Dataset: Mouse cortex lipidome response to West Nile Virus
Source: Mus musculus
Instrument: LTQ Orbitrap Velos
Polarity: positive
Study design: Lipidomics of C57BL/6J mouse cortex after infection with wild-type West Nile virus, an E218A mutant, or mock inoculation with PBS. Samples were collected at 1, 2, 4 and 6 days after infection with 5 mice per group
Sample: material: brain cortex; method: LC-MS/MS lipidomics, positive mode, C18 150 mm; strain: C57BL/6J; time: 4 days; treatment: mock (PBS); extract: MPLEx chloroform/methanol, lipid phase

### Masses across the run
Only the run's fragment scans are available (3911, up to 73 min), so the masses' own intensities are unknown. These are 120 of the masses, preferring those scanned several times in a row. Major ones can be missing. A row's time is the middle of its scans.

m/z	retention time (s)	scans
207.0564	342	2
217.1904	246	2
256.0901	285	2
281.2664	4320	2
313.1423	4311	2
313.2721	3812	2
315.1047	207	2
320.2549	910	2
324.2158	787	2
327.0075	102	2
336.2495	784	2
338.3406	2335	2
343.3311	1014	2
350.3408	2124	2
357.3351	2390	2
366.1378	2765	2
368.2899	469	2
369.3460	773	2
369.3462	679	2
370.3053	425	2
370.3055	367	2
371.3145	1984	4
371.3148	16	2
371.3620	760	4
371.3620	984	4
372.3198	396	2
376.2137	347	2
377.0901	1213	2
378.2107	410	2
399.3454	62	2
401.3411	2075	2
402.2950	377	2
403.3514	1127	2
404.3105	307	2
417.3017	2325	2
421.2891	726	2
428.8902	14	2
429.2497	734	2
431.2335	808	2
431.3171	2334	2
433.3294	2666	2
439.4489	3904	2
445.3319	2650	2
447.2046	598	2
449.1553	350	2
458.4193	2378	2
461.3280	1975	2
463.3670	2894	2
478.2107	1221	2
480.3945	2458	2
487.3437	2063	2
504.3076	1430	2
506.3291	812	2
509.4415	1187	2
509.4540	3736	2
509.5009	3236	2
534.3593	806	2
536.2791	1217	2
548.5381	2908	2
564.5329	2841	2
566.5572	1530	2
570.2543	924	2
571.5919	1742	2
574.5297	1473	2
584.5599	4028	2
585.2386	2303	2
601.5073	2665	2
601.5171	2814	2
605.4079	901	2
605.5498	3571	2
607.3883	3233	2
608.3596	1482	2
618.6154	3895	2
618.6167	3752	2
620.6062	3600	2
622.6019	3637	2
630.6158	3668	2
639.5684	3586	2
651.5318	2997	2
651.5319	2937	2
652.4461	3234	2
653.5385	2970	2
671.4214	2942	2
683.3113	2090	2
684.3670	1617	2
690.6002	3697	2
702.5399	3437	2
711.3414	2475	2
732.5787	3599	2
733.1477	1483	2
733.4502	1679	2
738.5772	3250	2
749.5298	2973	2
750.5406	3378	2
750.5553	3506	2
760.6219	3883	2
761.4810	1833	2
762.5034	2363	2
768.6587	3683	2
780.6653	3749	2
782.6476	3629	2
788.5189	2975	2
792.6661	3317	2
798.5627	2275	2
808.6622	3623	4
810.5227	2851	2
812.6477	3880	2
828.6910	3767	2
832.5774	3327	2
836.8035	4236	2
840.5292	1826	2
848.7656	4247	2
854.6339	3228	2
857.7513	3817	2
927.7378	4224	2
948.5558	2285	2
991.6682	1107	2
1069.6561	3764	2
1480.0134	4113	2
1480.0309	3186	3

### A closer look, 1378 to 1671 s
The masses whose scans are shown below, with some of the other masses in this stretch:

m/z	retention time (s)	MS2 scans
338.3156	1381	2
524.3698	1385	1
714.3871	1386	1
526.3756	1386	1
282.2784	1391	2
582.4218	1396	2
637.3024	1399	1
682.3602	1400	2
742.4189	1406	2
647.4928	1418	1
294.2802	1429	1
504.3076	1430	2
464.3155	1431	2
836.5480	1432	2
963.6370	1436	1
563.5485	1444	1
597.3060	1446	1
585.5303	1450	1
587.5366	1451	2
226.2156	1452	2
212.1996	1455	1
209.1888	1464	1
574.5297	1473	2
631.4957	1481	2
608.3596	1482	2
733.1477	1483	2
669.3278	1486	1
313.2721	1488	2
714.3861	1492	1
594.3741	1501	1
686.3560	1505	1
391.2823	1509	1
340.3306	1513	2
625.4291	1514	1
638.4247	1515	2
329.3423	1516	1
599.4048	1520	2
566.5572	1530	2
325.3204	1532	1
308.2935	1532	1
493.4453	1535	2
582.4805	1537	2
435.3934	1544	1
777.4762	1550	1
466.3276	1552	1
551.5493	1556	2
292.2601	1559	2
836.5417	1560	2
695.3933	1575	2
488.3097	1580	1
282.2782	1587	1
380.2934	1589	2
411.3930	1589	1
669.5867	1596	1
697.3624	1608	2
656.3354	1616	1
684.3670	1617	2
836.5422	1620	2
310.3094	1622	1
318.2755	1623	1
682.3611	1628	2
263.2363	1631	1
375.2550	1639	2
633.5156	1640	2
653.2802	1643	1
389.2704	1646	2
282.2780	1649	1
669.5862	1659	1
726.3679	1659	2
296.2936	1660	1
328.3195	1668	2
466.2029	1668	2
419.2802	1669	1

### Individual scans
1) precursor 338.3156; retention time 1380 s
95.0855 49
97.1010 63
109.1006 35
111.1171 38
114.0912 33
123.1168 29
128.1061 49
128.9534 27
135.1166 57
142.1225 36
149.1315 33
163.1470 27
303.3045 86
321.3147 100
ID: Low-mass fragments fit 163.1470 C12H19+, 149.1315 C11H17+, 142.1225 C8H16NO+, 135.1166 C10H15+, 123.1168 C9H15+, 114.0912 C6H12NO+, 111.1171 C8H15+, 109.1006 C8H13+, 97.1010 C7H13+, 95.0855 C7H11+.

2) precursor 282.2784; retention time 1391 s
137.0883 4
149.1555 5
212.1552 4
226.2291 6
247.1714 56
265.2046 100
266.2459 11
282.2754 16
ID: Tentative composition C18H36NO+. Some main peaks are unassigned, so the spectrum may be mixed.

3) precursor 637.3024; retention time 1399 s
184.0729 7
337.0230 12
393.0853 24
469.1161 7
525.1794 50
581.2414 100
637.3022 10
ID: Neutral losses: C4H8 to 581.2414. Candidate ion formulas, none certain: C27H50NaO15+ 0.68. Top candidate: [M+Na]+ of C27H50O15. Assuming C27H50NaO15+: assigned product ions: 581.2414 C23H42NaO15+, 525.1794 C19H34NaO15+, 469.1161 C15H26NaO15+, 393.0853 C11H21O15+.

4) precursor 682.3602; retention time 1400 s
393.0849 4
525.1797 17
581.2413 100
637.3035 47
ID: Neutral losses: C2H7N to 637.3035. Candidate ion formulas, none certain: C31H56NO15+ 0.37.

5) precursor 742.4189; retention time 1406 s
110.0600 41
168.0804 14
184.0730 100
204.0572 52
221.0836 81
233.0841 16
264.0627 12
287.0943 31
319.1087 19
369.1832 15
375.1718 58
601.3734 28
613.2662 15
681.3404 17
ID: Low-mass fragments fit 110.0600 C6H8NO+.

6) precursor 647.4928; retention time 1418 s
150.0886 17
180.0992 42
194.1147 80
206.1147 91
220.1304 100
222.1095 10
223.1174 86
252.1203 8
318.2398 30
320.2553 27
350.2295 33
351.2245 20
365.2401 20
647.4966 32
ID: Tentative composition C36H68N2NaO6+. (p = 0.50).
Peak assignments:
  150.0886 C7H13NNaO+
  180.0992 C8H15NNaO2+
  194.1147 C9H17NNaO2+
  206.1147 C10H17NNaO2+
  220.1304 C11H19NNaO2+
  222.1095 C10H17NNaO3+
  223.1174 C9H19O6+
  252.1203 C11H19NNaO4+
  318.2398 C18H33NNaO2+
  320.2553 C18H35NNaO2+
  350.2295 C18H33NNaO4+
  351.2245 C17H32N2NaO4+
  365.2401 C18H34N2NaO4+
  647.4966 C36H68N2NaO6+ precursor

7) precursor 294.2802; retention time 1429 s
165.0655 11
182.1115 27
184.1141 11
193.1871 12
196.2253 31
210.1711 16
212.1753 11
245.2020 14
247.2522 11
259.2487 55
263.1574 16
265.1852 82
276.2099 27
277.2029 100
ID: Not annotated.

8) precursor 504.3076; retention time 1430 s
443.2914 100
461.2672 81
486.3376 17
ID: Candidate ion formulas, none certain: C25H47NO7P+ 0.32.

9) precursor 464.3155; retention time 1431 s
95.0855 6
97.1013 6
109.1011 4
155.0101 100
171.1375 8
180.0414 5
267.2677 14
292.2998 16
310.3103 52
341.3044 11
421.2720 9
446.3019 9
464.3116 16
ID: Low-mass fragments fit 97.1013 C7H13+, 95.0855 C7H11+.

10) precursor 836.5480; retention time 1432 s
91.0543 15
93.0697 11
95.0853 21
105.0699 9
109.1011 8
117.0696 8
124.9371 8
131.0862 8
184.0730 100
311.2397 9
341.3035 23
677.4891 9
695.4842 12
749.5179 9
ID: Low-mass fragments fit 131.0862 C10H11+, 117.0696 C9H9+, 109.1011 C8H13+, 105.0699 C8H9+, 95.0853 C7H11+, 93.0697 C7H9+, 91.0543 C7H7+. Commonly read as 91.0543 (benzyl or tropylium), though other structures fit.

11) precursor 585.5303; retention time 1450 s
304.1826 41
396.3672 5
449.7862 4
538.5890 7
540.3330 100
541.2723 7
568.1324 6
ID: Ion formula C36H70N2NaO2+; adduct and structure open. This ion alone may not settle the call.

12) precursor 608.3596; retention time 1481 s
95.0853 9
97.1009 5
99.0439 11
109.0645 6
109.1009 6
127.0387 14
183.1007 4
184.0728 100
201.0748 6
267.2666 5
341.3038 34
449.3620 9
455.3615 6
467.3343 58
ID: Candidate ion formulas, none certain: C33H54NO7S+ 0.62. Top candidate: [M+H]+ of C33H53NO7S. Assuming C33H54NO7S+: assigned ions: 449.3620 C28H49O4+, 341.3038 C21H41O3+, 267.2666 C18H35O+, 201.0748 C9H13O5+, 183.1007 C10H15O3+, 127.0387 C6H7O3+, 109.1009 C8H13+, 109.0645 C7H9O+, 99.0439 C5H7O2+, 97.1009 C7H13+, 95.0853 C7H11+.

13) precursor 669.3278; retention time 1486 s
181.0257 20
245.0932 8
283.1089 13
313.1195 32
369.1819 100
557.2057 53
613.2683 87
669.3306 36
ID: Neutral losses: C4H8 to 613.2683. Candidate ion formulas, none certain: C41H46N2NaO5+ 0.23.

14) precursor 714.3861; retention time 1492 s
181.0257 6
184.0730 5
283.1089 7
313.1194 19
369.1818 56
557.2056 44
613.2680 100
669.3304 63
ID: Neutral losses: C2H7N to 669.3304. Candidate ion formulas, none certain: C30H61NNaO16+ 0.14.

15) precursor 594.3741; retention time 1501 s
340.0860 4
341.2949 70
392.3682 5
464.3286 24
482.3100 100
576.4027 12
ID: Candidate ion formulas, none certain: C29H57NO9P+ 0.69. Top candidate: [M+H]+ of C29H56NO9P.

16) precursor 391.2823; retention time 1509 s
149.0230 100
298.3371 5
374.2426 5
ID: Ion C24H39O4+, likely [M+H]+ of C24H38O4; structure open. (p = 0.82). Class: Benzene and substituted derivatives.
Ranked candidates for C24H38O4 [M+H]+:
  Dioctyl Phthalate, CCCCCCCCOC(=O)c1ccccc1C(=O)OCCCCCCCC (8%)
  Diisooctyl phthalate, CC(C)CCCCCOC(=O)c1ccccc1C(=O)OCCCCCC(C)C (6%)
  Di-n-2-propylpentylphthalate, CCCC(CCC)COC(=O)c1ccccc1C(=O)OCC(CCC)CCC (5%)
  other (81%)
Peak assignments:
  149.0230 C8H5O3+

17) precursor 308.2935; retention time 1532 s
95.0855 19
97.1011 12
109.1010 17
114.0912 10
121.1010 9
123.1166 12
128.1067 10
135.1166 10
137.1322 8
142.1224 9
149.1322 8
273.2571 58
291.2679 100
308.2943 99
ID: Likely the lipid FA 20:2 amide (C20H37NO, [M+H]+). (p = 0.88).
Peak assignments:
  95.0855 C7H11+
  97.1011 C7H13+
  109.1010 C8H13+
  114.0912 C6H12NO+
  121.1010 C9H13+
  123.1166 C9H15+
  128.1067 C7H14NO+
  135.1166 C10H15+
  137.1322 C10H17+
  142.1224 C8H16NO+
  149.1322 C11H17+
  273.2571 C20H33+
  291.2679 C20H35O+
  308.2943 C20H38NO+ precursor

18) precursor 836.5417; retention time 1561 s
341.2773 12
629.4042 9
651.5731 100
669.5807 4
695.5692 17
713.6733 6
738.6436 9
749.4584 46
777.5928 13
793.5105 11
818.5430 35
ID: Ion C46H79NO10P+, likely [M+H]+ of C46H78NO10P; structure open. (p = 0.91). Class: Glycerophospholipids. This scan alone may not settle the call.
Peak assignments:
  651.5731 C44H75O3+
  669.5807 C44H77O4+
  749.4584 C41H68NO9P+•

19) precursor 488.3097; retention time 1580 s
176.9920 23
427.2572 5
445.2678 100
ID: Likely the lipid LPE O-18:1 (C23H48NO6P, [M+Na]+). (p = 0.72).
Peak assignments:
  176.9920 C3H7NaO5P+
  427.2572 C21H41NaO5P+
  445.2678 C21H43NaO6P+

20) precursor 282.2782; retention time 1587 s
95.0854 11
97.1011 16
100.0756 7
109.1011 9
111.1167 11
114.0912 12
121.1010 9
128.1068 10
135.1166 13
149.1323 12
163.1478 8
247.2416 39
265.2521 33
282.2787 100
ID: Tentatively the lipid FA 18:1 amide (C18H35NO, [M+H]+). (p = 0.53).
Peak assignments:
  95.0854 C7H11+
  97.1011 C7H13+
  100.0756 C5H10NO+
  109.1011 C8H13+
  111.1167 C8H15+
  114.0912 C6H12NO+
  121.1010 C9H13+
  128.1068 C7H14NO+
  135.1166 C10H15+
  149.1323 C11H17+
  247.2416 C18H31+
  265.2521 C18H33O+
  282.2787 C18H36NO+ precursor

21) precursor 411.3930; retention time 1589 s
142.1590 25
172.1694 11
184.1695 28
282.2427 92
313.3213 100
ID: Ion C25H51N2O2+, likely [M+H]+ of C25H50N2O2; structure open. (p = 0.72). Class: Fatty Acyls.
Peak assignments:
  142.1590 C9H20N+
  172.1694 C10H22NO+
  184.1695 C11H22NO+
  282.2427 C17H32NO2+
  313.3213 C19H41N2O+

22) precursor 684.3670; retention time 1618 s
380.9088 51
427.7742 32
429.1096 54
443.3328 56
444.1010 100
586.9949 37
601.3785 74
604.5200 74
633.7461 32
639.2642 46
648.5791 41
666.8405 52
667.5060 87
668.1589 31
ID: Reads as siloxane background ion. This scan alone may not settle the call. (p = 0.93)

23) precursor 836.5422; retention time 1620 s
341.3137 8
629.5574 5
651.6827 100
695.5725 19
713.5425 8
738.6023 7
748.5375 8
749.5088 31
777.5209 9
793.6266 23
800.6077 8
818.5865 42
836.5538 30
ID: Ion formula C46H79NO10P+; adduct and structure open. This scan alone may not settle the call. Some main peaks are unassigned, so the spectrum may be mixed.

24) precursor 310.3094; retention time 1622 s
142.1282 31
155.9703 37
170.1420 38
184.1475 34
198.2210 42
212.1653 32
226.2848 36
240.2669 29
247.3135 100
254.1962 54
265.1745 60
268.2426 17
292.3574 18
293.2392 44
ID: Tentative composition C20H40NO+.

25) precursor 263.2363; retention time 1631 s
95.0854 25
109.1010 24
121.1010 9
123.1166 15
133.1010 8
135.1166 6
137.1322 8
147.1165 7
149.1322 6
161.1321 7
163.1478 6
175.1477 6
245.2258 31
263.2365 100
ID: Ion formula C18H31O+; adduct and structure open. (p = 1.00). Class: Fatty Acyls.
Peak assignments:
  95.0854 C7H11+
  109.1010 C8H13+
  121.1010 C9H13+
  123.1166 C9H15+
  133.1010 C10H13+
  135.1166 C10H15+
  137.1322 C10H17+
  147.1165 C11H15+
  149.1322 C11H17+
  161.1321 C12H17+
  163.1478 C12H19+
  175.1477 C13H19+
  245.2258 C18H29+
  263.2365 C18H31O+ precursor

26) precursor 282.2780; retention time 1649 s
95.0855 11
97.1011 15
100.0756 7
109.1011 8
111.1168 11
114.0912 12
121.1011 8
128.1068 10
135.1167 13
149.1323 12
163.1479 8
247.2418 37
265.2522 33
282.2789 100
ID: Tentatively the lipid FA 18:1 amide (C18H35NO, [M+H]+). (p = 0.50).
Peak assignments:
  95.0855 C7H11+
  97.1011 C7H13+
  100.0756 C5H10NO+
  109.1011 C8H13+
  111.1168 C8H15+
  114.0912 C6H12NO+
  121.1011 C9H13+
  128.1068 C7H14NO+
  135.1167 C10H15+
  149.1323 C11H17+
  247.2418 C18H31+
  265.2522 C18H33O+
  282.2789 C18H36NO+ precursor

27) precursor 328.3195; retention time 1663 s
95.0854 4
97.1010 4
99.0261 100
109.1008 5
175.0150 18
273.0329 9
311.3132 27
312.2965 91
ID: Tentative composition C20H42NO2+. Some main peaks are unassigned, so the spectrum may be mixed.

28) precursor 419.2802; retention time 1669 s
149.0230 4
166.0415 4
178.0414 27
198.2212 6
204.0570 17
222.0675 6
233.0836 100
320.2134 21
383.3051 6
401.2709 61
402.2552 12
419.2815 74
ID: Neutral losses: NH3 to 402.2552, H2O to 401.2709. Candidate ion formulas, none certain: C25H40ClN2O+ 0.53. Top candidate: [M+H]+ of C25H39ClN2O. Assuming C25H40ClN2O+: peaks explained: 402.2552 C25H37ClNO+, 401.2709 C25H38ClN2+, 383.3051 C25H39N2O+, 320.2134 C20H31ClN+, 233.0836 C13H14ClN2+, 222.0675 C12H13ClNO+, 204.0570 C12H11ClN+, 198.2212 C13H28N+, 178.0414 C10H9ClN+, 166.0415 C9H9ClN+.

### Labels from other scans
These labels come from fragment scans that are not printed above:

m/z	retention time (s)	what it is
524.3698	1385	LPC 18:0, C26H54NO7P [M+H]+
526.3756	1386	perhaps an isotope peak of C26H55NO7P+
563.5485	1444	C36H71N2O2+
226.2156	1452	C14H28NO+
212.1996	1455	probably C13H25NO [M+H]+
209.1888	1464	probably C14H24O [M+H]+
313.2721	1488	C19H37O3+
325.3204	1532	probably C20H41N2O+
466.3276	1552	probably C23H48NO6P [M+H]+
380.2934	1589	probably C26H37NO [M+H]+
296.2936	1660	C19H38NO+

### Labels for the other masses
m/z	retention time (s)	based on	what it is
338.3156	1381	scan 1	not assigned
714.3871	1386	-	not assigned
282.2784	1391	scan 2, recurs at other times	tentatively C18H36NO+ (the spectrum may be mixed) (perhaps background, or a peak's tail)
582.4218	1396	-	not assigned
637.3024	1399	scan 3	not assigned
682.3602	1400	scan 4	not assigned
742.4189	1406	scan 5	not assigned
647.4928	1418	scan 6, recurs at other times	tentatively C36H68N2NaO6+ (perhaps background, or a peak's tail)
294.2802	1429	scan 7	not assigned
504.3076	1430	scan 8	not assigned
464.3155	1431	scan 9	not assigned
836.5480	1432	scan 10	not assigned
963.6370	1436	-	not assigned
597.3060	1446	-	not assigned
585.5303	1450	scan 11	probably C36H70N2NaO2+
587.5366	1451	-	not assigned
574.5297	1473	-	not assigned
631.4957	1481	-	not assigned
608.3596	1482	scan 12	not assigned
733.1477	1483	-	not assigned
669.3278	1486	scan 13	not assigned
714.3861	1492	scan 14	not assigned
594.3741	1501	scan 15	not assigned
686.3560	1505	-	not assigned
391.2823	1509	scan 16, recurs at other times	probably C24H38O4 [M+H]+ (perhaps background, or a peak's tail)
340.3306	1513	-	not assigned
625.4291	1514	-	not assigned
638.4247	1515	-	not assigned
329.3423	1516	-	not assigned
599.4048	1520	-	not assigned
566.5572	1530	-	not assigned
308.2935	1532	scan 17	likely FA 20:2 amide, C20H37NO [M+H]+
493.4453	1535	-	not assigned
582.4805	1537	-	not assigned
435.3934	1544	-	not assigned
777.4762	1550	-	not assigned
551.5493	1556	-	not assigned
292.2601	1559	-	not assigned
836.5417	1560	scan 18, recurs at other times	probably C46H78NO10P [M+H]+ (perhaps background, or a peak's tail)
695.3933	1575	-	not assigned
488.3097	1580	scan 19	likely LPE O-18:1, C23H48NO6P [M+Na]+
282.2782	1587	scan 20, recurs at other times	tentatively FA 18:1 amide, C18H35NO [M+H]+, usually a lab contaminant (perhaps background, or a peak's tail)
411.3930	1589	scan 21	probably C25H50N2O2 [M+H]+
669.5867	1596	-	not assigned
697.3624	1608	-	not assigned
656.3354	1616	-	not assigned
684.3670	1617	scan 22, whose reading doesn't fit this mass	not assigned
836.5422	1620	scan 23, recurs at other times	probably C46H79NO10P+ (the spectrum may be mixed) (perhaps background, or a peak's tail)
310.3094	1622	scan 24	tentatively C20H40NO+
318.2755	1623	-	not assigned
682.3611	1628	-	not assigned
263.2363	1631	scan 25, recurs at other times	C18H31O+ (perhaps background, or a peak's tail)
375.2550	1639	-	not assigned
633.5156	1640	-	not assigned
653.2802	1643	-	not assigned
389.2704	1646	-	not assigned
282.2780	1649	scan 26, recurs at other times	tentatively FA 18:1 amide, C18H35NO [M+H]+, usually a lab contaminant (perhaps background, or a peak's tail)
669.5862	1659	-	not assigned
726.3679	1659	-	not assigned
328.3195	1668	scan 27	tentatively C20H42NO2+ (the spectrum may be mixed)
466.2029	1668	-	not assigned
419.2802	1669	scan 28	not assigned